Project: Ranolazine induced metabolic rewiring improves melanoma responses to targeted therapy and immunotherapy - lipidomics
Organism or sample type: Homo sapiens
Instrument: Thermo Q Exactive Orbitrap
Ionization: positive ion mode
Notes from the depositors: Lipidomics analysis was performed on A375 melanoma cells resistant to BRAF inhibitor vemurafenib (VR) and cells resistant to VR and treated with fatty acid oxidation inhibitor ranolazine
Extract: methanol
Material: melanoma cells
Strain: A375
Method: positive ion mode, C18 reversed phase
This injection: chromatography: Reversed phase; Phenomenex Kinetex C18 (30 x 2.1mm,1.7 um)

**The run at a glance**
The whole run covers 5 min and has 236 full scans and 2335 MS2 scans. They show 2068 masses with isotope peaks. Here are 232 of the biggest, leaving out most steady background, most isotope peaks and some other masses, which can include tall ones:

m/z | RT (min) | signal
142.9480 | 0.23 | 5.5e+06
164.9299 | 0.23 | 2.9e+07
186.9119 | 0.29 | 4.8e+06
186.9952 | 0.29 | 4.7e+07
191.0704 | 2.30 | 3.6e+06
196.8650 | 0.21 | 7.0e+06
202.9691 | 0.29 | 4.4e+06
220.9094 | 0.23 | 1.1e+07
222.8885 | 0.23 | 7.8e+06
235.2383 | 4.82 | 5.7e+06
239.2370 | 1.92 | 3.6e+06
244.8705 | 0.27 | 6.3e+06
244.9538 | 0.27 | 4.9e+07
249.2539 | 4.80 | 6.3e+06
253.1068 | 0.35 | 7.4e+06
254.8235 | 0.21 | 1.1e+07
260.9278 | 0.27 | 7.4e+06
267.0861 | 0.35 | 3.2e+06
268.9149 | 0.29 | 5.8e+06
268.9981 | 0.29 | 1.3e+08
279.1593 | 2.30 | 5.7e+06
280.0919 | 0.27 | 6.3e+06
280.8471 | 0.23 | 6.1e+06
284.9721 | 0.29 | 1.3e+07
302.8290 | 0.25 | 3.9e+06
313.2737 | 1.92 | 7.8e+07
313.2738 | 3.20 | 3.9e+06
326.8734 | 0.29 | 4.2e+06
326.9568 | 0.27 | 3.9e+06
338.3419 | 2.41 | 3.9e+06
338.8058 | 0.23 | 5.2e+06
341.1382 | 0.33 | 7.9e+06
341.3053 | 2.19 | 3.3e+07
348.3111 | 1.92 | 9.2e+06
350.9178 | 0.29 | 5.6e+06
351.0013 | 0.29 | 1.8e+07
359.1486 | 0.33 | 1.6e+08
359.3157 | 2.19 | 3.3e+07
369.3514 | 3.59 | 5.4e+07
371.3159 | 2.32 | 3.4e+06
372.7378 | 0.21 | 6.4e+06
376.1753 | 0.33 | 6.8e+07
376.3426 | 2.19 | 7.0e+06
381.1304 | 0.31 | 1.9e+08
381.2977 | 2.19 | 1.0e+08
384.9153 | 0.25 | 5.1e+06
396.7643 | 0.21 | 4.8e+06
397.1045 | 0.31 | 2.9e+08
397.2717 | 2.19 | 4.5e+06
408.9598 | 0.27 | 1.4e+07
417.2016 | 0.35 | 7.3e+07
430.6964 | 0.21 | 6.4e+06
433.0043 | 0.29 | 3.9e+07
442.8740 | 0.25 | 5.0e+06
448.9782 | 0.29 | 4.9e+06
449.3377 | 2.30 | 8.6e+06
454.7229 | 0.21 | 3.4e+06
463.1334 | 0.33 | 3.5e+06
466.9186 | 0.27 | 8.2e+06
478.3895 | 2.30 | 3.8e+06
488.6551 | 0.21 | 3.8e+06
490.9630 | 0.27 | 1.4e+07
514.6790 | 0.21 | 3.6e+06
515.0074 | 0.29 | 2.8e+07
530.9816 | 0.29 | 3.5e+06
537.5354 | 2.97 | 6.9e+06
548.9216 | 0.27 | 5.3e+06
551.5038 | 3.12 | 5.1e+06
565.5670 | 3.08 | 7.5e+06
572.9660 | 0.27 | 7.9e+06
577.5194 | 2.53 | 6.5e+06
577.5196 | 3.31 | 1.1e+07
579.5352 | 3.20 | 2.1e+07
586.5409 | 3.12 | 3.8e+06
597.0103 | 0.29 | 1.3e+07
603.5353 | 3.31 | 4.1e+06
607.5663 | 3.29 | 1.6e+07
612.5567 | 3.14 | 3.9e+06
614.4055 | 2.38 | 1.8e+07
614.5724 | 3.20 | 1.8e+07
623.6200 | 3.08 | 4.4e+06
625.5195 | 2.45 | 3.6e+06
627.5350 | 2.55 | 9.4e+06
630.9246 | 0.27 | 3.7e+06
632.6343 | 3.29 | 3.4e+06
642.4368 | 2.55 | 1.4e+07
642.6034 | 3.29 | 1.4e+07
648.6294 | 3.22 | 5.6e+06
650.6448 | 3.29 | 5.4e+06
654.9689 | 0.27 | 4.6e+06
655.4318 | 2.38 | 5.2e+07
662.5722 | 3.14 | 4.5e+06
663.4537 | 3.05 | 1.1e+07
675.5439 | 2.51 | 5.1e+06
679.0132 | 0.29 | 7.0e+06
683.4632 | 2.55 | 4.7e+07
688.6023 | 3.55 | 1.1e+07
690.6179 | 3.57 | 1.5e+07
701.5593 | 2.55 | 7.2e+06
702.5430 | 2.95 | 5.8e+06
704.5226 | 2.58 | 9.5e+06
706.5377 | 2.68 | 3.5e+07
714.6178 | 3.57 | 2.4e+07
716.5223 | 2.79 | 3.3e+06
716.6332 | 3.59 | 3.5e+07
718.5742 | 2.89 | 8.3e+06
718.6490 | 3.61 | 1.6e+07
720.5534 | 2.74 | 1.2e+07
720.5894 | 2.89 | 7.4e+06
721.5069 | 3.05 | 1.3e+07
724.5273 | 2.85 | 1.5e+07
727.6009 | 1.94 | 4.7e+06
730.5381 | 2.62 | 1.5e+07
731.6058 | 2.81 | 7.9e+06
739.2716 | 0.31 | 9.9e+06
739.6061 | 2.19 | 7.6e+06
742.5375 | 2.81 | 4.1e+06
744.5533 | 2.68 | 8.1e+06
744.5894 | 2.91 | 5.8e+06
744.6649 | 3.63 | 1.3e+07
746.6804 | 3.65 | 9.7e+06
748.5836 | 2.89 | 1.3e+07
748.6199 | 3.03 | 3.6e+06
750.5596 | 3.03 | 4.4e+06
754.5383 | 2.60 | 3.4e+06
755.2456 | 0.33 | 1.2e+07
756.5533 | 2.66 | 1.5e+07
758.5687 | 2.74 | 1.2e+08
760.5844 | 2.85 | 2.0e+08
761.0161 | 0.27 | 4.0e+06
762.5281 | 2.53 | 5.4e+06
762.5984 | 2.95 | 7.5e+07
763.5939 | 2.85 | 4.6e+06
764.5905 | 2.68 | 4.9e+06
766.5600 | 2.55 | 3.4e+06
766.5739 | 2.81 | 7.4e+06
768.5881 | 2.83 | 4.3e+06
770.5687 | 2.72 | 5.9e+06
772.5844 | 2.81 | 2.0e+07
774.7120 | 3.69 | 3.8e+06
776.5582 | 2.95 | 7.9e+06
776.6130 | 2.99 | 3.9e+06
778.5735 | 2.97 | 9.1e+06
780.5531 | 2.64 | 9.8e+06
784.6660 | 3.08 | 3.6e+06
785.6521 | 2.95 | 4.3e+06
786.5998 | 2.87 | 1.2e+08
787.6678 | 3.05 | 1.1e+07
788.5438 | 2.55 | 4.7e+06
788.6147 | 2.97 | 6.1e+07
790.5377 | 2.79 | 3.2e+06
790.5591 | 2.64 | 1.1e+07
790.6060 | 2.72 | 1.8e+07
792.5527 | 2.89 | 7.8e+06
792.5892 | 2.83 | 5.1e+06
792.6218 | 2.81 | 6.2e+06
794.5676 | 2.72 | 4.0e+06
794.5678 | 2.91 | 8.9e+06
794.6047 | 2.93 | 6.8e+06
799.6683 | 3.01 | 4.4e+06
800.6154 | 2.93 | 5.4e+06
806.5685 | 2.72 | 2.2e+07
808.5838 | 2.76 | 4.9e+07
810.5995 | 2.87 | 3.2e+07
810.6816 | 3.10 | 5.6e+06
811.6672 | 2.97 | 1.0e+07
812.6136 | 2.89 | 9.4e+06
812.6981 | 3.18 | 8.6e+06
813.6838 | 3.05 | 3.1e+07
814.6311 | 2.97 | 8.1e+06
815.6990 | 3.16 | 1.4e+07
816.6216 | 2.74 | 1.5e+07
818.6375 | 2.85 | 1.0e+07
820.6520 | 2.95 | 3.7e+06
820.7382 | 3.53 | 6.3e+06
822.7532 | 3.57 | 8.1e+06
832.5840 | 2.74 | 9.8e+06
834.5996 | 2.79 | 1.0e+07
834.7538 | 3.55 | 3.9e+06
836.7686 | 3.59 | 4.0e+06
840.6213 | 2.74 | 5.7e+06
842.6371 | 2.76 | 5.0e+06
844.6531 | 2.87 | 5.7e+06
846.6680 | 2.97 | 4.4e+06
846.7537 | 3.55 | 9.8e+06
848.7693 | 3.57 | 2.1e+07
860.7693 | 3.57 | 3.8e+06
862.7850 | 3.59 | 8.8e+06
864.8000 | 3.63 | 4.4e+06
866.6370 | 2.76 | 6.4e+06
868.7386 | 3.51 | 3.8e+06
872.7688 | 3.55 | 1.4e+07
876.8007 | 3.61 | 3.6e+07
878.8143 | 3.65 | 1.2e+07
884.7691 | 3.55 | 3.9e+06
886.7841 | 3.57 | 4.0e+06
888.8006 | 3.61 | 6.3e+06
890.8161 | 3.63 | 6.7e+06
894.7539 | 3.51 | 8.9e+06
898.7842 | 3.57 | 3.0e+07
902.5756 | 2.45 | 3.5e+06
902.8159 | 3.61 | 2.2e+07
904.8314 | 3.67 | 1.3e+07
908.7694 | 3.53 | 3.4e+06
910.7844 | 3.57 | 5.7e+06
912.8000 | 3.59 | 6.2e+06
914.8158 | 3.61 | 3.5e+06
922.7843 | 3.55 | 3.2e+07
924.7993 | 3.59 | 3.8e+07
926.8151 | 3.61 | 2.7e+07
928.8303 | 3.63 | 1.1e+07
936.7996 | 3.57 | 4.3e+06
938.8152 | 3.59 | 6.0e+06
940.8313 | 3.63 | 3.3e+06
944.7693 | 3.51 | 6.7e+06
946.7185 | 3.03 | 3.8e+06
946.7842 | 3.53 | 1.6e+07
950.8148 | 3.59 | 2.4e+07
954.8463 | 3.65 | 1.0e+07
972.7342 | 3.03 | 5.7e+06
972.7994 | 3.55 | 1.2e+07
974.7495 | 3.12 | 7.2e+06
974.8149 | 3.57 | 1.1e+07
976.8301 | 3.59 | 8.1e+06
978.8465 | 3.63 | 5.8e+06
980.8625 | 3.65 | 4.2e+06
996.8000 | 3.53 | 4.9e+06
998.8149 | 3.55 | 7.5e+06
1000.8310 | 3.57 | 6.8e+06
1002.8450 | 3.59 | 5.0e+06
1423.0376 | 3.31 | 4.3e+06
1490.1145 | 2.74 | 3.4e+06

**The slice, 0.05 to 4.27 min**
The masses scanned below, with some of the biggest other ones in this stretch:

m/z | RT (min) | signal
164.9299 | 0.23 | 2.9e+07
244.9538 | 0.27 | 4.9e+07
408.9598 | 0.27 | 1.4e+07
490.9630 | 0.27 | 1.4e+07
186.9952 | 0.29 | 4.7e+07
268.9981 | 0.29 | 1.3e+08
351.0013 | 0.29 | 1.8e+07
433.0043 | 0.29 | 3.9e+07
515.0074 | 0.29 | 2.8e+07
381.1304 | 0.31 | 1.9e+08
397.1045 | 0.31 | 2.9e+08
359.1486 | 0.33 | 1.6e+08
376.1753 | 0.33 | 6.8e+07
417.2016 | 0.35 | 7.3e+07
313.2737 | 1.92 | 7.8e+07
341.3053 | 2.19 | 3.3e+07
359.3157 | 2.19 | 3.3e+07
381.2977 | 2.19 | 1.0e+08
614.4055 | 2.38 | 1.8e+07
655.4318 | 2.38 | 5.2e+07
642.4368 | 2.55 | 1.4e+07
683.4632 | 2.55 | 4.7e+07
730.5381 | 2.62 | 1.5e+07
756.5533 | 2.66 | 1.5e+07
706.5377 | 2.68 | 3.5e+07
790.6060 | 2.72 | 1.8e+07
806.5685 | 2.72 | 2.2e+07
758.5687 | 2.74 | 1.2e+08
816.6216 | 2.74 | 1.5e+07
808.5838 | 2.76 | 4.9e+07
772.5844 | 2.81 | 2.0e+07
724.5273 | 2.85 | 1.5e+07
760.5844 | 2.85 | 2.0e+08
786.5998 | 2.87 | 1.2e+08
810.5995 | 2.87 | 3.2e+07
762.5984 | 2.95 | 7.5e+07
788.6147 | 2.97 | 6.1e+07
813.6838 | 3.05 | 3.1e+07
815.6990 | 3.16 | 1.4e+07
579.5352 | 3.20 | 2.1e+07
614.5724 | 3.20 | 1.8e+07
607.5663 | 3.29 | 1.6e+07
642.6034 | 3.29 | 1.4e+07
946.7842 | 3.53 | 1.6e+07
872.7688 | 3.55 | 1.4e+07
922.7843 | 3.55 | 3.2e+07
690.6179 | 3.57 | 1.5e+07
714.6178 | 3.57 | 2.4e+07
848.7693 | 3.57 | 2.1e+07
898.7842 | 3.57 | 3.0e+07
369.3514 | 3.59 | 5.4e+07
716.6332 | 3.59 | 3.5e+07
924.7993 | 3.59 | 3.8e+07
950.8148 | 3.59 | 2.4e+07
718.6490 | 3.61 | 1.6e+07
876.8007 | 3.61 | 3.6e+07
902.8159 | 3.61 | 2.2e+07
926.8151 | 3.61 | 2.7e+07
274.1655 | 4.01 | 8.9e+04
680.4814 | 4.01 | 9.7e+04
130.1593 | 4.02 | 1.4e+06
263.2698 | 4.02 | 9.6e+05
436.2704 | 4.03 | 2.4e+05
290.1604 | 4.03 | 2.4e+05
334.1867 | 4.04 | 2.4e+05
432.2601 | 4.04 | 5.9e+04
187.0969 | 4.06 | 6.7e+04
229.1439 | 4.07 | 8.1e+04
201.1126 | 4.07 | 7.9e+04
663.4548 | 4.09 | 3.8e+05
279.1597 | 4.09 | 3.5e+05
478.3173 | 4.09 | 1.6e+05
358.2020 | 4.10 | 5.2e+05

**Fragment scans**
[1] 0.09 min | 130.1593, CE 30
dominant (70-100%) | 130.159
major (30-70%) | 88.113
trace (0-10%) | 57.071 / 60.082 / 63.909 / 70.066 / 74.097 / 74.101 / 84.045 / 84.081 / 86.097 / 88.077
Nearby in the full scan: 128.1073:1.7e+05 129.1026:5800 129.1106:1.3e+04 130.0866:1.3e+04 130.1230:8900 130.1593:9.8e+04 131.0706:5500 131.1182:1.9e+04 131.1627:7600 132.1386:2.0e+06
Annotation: Composition C8H20N+; not identified further.

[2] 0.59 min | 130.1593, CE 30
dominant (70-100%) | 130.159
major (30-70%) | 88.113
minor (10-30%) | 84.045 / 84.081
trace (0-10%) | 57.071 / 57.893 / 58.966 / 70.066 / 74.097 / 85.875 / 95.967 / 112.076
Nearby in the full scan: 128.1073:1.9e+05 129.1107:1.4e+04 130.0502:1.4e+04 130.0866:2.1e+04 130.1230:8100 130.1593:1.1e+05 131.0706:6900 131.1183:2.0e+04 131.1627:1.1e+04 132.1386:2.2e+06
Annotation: Composition C8H20N+; not identified further. Likely class: Organonitrogen compounds. This scan alone may not settle the call.

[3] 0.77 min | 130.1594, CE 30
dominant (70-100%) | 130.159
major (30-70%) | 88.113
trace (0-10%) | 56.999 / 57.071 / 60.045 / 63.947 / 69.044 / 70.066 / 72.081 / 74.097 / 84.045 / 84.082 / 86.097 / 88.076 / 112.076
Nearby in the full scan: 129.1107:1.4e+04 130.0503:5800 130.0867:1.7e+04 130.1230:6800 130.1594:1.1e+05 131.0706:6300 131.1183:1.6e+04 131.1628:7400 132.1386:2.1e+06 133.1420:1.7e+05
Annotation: Composition C8H20N+; not identified further.

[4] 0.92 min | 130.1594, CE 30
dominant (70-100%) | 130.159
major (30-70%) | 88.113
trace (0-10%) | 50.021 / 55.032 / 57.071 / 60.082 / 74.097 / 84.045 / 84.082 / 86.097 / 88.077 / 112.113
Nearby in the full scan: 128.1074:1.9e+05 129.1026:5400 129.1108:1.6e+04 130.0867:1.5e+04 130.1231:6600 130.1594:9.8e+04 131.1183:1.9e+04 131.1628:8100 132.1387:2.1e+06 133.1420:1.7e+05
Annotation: Composition C8H20N+; not identified further.

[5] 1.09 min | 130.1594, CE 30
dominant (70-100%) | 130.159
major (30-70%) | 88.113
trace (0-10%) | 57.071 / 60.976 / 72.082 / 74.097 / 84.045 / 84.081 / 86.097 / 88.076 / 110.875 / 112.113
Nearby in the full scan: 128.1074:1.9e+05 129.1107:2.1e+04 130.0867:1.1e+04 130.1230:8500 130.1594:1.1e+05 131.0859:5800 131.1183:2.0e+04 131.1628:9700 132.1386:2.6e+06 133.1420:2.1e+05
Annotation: Composition C8H20N+; not identified further.

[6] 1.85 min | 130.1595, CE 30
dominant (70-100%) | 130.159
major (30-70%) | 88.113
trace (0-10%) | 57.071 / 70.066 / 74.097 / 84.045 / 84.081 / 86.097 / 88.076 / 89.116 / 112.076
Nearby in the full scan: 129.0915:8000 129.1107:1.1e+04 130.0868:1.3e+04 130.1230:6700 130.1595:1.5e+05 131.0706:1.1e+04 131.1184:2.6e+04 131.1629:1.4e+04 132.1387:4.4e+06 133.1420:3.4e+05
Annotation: Composition C8H20N+; not identified further.

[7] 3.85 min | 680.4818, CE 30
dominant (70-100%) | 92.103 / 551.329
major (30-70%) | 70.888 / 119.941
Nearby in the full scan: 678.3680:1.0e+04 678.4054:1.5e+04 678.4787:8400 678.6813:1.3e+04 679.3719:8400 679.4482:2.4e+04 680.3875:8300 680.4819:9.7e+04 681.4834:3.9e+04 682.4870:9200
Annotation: Composition C42H67NO4P+; not identified further. Another ion of the same compound would help confirm this. Much of the strong signal is not assigned to this ion.

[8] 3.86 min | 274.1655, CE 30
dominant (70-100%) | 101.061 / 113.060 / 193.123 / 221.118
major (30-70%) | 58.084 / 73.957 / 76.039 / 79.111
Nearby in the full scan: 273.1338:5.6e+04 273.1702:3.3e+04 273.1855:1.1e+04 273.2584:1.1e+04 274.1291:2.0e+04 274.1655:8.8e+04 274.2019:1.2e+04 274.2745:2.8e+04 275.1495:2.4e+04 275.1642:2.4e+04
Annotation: Tentative composition C13H24NO5+. This scan alone may not settle the call.

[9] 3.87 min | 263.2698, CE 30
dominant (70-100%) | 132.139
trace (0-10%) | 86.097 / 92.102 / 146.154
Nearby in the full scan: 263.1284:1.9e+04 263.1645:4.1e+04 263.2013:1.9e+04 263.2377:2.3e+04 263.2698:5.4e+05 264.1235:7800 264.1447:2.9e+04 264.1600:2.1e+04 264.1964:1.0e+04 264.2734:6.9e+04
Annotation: Possibly a dimer of the ion at 132.139. Fragments with one fitting formula: 146.154 C8H20NO+, 132.139 C7H18NO+.

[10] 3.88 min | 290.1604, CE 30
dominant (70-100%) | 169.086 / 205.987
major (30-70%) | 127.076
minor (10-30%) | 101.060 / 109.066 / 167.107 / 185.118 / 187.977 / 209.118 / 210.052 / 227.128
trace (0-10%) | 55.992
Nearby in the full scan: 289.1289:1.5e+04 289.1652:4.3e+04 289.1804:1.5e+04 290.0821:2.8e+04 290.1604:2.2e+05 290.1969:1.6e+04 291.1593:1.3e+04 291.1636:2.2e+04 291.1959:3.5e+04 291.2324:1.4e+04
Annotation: Tentative composition C13H24NO6+. This spectrum alone may not be enough to confirm it.

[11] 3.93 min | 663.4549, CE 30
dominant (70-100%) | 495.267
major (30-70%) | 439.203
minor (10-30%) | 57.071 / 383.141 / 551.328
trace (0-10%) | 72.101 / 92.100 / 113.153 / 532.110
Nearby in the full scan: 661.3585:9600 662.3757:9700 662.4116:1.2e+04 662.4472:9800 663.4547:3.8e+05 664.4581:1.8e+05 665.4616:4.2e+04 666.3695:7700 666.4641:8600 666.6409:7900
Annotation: [M+H]+ of C42H63O4P; best candidate, uncertain: Tris(2,4-di-tert-butylphenyl)phosphate, CC(C)(C)c1ccc(OP(=O)(Oc2ccc(C(C)(C)C)cc2C(C)(C)C)Oc2ccc(C(C)(C)C)cc2C(C)(C)C)c(C(C)(C)C)c1. Likely class: Organic phosphoric acids and derivatives. This scan alone may not settle the call.
Candidates for C42H63O4P [M+H]+, with the chance of each:
- Tris(2,4-di-tert-butylphenyl)phosphate, CC(C)(C)c1ccc(OP(=O)(Oc2ccc(C(C)(C)C)cc2C(C)(C)C)Oc2ccc(C(C)(C)C)cc2C(C)(C)C)c(C(C)(C)C)c1: 58%
- something else: 42%

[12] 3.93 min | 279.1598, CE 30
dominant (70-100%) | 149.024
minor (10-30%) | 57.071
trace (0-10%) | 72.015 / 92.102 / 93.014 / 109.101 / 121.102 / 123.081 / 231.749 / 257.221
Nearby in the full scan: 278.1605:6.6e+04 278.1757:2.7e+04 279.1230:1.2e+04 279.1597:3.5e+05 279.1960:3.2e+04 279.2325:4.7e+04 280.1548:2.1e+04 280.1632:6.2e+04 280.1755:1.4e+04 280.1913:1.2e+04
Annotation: [M+H]+ of C16H22O4; a weak lead is Dibutyl phthalate, CCCCOC(=O)c1ccccc1C(=O)OCCCC or something close to it.

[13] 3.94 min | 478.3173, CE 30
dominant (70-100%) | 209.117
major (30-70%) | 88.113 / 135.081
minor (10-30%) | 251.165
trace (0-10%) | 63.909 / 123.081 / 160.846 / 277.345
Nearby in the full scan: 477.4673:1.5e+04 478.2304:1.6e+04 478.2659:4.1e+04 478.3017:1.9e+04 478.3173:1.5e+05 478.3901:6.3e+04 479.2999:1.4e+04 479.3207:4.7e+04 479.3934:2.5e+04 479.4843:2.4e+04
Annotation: Tentative composition C27H44NO6+. Likely class: Benzene and substituted derivatives. The spectrum may be mixed.

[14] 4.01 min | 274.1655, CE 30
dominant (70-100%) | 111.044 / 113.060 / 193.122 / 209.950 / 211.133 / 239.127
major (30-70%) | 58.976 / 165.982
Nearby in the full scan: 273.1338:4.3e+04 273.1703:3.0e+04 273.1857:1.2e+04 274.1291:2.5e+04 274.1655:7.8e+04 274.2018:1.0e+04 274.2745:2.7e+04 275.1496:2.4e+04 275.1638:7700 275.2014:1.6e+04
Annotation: Composition C13H24NO5+; not identified further. This scan alone may not settle the call. The spectrum may be mixed.

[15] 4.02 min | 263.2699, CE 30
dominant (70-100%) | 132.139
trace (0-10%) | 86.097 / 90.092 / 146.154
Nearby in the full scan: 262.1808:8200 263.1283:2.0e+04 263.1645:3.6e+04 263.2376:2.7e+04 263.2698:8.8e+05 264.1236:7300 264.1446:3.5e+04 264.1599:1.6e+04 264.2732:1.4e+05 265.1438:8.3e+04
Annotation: Possibly a dimer of the ion at 132.139. Fragments with one fitting formula: 146.154 C8H20NO+, 132.139 C7H18NO+.

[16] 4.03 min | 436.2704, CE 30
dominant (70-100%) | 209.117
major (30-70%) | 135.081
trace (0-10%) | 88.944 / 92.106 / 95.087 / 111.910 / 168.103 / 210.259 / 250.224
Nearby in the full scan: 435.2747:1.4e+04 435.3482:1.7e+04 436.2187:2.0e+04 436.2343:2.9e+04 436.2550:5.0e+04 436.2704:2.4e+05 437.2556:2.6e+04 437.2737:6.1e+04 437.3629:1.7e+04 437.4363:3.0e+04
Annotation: [M+NH4]+ of C24H34O6, probably CC(C)OCC(O)COc1ccc(C(C)(C)c2ccc(OCC(O)CO)cc2)cc1.
Candidates for C24H34O6 [M+NH4]+, with the chance of each:
- CC(C)OCC(O)COc1ccc(C(C)(C)c2ccc(OCC(O)CO)cc2)cc1: 76%
- something else: 24%

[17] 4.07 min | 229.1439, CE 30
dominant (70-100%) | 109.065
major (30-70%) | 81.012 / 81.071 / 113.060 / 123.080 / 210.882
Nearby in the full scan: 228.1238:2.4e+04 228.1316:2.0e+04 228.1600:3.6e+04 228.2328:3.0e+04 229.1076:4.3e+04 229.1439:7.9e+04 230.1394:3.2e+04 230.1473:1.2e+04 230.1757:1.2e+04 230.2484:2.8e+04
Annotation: Tentative composition C12H21O4+. This scan alone may not settle the call. The spectrum may be mixed.

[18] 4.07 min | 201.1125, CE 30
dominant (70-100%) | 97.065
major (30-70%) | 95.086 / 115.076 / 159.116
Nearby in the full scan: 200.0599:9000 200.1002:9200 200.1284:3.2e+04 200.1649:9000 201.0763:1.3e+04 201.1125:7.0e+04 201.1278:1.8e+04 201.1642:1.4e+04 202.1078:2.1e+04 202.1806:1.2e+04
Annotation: Tentative composition C10H17O4+. The spectrum may be mixed.

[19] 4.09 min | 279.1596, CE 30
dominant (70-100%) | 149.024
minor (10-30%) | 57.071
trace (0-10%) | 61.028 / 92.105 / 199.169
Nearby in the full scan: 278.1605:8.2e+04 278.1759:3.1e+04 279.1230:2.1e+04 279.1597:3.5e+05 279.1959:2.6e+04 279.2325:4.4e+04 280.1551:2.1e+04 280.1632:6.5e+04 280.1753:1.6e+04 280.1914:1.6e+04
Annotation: [M+H]+ of C16H22O4; a weak lead is Dibutyl phthalate, CCCCOC(=O)c1ccccc1C(=O)OCCCC or something close to it.
Candidates for C16H22O4 [M+H]+, with the chance of each:
- Dibutyl phthalate, CCCCOC(=O)c1ccccc1C(=O)OCCCC: 48%
- Diisobutyl phthalate, CC(C)COC(=O)c1ccccc1C(=O)OCC(C)C: 12%
- MEHP, CCCCC(CC)COC(=O)c1ccccc1C(=O)O: 5%
- Octyl hydrogen phthalate, CCCCCCCCOC(=O)c1ccccc1C(=O)O: 4%
- something else: 31%

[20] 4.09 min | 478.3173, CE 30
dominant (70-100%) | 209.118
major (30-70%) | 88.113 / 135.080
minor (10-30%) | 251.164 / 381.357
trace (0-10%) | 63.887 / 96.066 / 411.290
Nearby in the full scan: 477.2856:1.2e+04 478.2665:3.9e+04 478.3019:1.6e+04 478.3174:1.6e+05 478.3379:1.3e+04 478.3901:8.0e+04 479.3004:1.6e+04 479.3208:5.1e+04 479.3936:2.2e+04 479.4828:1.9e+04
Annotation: Tentative composition C27H44NO6+. The spectrum may be mixed.

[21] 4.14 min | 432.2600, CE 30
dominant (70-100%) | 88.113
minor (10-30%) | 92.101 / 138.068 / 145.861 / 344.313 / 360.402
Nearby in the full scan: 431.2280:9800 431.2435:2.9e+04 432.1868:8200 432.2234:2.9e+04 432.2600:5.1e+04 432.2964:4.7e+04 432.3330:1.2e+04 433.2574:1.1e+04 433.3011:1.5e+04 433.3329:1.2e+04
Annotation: Formula candidates: C21H38NO8+ 0.17. Fragments with one fitting formula: 88.113 C5H14N+. The spectrum may be mixed.

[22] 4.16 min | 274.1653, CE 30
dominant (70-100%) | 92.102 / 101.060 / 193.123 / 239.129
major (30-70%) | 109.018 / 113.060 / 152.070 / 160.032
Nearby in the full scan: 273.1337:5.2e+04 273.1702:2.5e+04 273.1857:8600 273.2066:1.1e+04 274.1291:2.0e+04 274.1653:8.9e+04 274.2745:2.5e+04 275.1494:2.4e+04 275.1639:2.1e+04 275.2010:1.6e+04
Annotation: Ion C13H24NO5+, likely [M+NH4]+ of C13H20O5; structure open.

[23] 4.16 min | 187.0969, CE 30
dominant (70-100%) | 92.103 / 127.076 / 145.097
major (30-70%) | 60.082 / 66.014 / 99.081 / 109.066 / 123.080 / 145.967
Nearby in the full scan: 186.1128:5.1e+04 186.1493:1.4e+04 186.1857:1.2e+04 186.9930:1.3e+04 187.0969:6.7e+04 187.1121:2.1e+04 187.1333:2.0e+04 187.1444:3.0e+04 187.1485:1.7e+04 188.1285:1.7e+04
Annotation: Tentative composition C9H15O4+. The spectrum may be mixed.

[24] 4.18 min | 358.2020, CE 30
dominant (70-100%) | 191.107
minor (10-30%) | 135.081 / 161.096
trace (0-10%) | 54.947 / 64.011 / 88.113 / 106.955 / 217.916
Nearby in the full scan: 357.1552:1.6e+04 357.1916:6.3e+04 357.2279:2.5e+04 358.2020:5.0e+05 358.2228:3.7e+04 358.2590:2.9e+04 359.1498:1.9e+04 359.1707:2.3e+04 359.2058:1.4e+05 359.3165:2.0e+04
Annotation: Composition C21H28NO4+; not identified further. This scan alone may not settle the call.

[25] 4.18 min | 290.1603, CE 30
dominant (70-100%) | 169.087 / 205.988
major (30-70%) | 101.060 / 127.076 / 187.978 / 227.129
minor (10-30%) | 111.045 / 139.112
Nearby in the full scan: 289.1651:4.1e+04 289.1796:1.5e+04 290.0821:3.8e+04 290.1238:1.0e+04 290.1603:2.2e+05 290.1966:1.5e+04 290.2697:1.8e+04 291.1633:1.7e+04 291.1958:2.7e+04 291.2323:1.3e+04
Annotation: Tentative composition C13H24NO6+. This spectrum alone may not be enough to confirm it.

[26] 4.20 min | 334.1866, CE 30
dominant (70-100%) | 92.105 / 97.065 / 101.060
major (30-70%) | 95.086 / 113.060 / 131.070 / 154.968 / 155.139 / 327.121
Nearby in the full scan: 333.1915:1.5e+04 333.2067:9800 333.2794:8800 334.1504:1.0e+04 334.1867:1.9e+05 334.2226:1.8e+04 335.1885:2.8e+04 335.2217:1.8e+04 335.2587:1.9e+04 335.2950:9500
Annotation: Ion C15H28NO7+, likely [M+NH4]+ of C15H24O7; structure open. This scan alone may not settle the call.

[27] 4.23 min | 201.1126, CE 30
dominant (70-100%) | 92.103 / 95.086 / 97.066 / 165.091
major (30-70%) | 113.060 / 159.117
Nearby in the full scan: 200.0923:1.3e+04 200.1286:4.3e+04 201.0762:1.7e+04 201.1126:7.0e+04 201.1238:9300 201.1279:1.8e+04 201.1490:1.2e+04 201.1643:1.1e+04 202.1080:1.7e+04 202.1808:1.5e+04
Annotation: Tentative composition C10H17O4+. The spectrum may be mixed.
Candidates for C10H16O4 [M+H]+, with the chance of each:
- Stagonolide c, CC1CC(O)C=CC(O)CCC(=O)O1: 18%
- Pestalotiolactone C, CC1C2C(CC1(C)O)OC(=O)C2(C)O: 5%
- something else: 77%

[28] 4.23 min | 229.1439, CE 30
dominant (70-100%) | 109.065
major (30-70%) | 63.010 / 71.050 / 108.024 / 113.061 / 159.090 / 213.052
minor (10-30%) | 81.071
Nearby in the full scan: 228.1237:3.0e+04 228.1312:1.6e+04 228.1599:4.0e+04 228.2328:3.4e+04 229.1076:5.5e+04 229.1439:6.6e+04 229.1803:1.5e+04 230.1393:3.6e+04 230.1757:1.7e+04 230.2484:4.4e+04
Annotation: Ion C12H21O4+, likely [M+H]+ of C12H20O4; structure open. This scan alone may not settle the call. The spectrum may be mixed.

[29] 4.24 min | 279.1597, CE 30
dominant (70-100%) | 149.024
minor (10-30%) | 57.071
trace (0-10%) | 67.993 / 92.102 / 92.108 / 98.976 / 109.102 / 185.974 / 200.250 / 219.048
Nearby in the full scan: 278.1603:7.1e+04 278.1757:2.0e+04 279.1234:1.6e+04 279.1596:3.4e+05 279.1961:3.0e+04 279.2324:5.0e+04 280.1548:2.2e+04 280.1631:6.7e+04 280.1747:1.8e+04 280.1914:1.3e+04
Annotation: [M+H]+ of C16H22O4; best candidate, uncertain: MEHP, CCCCC(CC)COC(=O)c1ccccc1C(=O)O.
Candidates for C16H22O4 [M+H]+, with the chance of each:
- MEHP, CCCCC(CC)COC(=O)c1ccccc1C(=O)O: 53%
- Dibutyl phthalate, CCCCOC(=O)c1ccccc1C(=O)OCCCC: 8%
- Octyl hydrogen phthalate, CCCCCCCCOC(=O)c1ccccc1C(=O)O: 6%
- Diisobutyl phthalate, CC(C)COC(=O)c1ccccc1C(=O)OCC(C)C: 4%
- something else: 29%

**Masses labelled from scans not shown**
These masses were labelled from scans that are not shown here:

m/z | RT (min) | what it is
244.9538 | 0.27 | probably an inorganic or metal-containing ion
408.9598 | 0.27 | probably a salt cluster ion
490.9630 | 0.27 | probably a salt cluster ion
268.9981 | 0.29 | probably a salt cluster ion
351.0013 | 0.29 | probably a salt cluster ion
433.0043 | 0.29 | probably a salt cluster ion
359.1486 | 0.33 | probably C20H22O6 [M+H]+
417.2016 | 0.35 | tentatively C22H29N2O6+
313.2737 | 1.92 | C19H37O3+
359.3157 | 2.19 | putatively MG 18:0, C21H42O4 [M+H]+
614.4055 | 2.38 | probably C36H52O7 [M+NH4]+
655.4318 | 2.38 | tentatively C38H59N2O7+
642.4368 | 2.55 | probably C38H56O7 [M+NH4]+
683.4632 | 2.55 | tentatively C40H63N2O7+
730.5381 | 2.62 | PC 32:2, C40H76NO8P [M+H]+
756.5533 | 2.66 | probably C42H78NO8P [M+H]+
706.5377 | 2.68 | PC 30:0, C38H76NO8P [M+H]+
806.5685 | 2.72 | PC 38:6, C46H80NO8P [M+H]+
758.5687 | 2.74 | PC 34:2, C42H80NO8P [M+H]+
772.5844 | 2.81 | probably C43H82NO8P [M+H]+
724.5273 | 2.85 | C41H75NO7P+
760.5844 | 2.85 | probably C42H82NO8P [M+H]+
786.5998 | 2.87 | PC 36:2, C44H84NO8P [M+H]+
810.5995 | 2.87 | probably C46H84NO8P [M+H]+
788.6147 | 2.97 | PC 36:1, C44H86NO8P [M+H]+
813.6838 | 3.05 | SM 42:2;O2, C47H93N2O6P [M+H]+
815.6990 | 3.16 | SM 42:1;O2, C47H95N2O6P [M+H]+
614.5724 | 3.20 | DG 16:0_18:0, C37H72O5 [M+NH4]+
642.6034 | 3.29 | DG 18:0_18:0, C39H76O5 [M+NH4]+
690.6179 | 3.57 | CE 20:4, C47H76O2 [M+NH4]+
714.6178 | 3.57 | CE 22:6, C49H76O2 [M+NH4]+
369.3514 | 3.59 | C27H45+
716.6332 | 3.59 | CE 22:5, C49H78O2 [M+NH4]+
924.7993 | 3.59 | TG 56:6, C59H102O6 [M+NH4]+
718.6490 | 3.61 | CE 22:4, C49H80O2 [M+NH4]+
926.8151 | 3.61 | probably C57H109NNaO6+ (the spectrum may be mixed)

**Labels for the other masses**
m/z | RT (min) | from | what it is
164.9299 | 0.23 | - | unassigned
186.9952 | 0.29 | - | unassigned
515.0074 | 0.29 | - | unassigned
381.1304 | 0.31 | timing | probably [M+Na]+ of the molecule that gives 359.1486 (C20H22O6)
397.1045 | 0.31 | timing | probably [M+K]+ of the molecule that gives 359.1486 (C20H22O6)
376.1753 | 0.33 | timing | probably [M+NH4]+ of the molecule that gives 359.1486 (C20H22O6)
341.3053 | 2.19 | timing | probably [M+H-H2O]+ of the molecule that gives 359.3157 (putatively MG 18:0)
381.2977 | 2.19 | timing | probably [M+Na]+ of the molecule that gives 359.3157 (putatively MG 18:0)
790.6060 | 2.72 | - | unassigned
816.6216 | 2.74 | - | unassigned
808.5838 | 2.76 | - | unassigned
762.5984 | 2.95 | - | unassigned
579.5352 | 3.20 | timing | probably [M+H-H2O]+ of the molecule that gives 614.5724 (DG 16:0_18:0)
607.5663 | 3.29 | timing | probably [M+H-H2O]+ of the molecule that gives 642.6034 (DG 18:0_18:0)
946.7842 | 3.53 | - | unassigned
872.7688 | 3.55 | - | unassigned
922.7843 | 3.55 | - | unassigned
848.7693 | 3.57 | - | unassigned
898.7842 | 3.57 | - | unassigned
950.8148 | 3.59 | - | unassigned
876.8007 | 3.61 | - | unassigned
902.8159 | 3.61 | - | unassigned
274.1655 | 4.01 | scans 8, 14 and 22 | probably C13H20O5 [M+NH4]+
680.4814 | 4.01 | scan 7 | probably C42H67NO4P+ (the spectrum may be mixed)
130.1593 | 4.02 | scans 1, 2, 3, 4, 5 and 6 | C8H20N+
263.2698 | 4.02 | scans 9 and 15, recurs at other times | unassigned (perhaps background, or a peak's tail)
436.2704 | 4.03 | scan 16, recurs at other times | likely CC(C)OCC(O)COc1ccc(C(C)(C)c2ccc(OCC(O)CO)cc2)cc1, C24H34O6 [M+NH4]+, usually a lab contaminant (perhaps background, or a peak's tail)
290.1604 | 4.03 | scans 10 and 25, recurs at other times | tentatively C13H24NO6+ (perhaps background, or a peak's tail)
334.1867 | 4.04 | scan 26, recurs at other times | probably C15H24O7 [M+NH4]+ (perhaps background, or a peak's tail)
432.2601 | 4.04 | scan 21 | unassigned
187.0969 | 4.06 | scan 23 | tentatively C9H15O4+ (the spectrum may be mixed)
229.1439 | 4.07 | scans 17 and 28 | probably C12H20O4 [M+H]+ (the spectrum may be mixed)
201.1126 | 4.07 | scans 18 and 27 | tentatively C10H17O4+ (the spectrum may be mixed)
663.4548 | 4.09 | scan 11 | tentatively Tris(2,4-di-tert-butylphenyl)phosphate, C42H63O4P [M+H]+, usually a lab contaminant
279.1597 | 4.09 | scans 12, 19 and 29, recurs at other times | tentatively Dibutyl phthalate or an isomer, C16H22O4 [M+H]+, usually a lab contaminant (perhaps background, or a peak's tail)
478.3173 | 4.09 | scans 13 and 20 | tentatively C27H44NO6+ (the spectrum may be mixed)
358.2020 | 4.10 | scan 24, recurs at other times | probably C21H28NO4+ (perhaps background, or a peak's tail)

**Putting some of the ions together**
- At 0.33 min, 4 masses probably come from one molecule, C20H22O6: 359.1486 [M+H]+, 381.1304 [M+Na]+, 376.1753 [M+NH4]+ and 397.1045 [M+K]+.
- At 2.19 min, 3 masses probably come from one molecule, putatively MG 18:0 (C21H42O4): 359.3157 [M+H]+, 381.2977 [M+Na]+ and 341.3053 [M+H-H2O]+.
- At 3.20 min, 2 masses probably come from one molecule, DG 16:0_18:0 (C37H72O5): 614.5724 [M+NH4]+ and 579.5352 [M+H-H2O]+.
- At 3.29 min, 2 masses probably come from one molecule, DG 18:0_18:0 (C39H76O5): 642.6034 [M+NH4]+ and 607.5663 [M+H-H2O]+.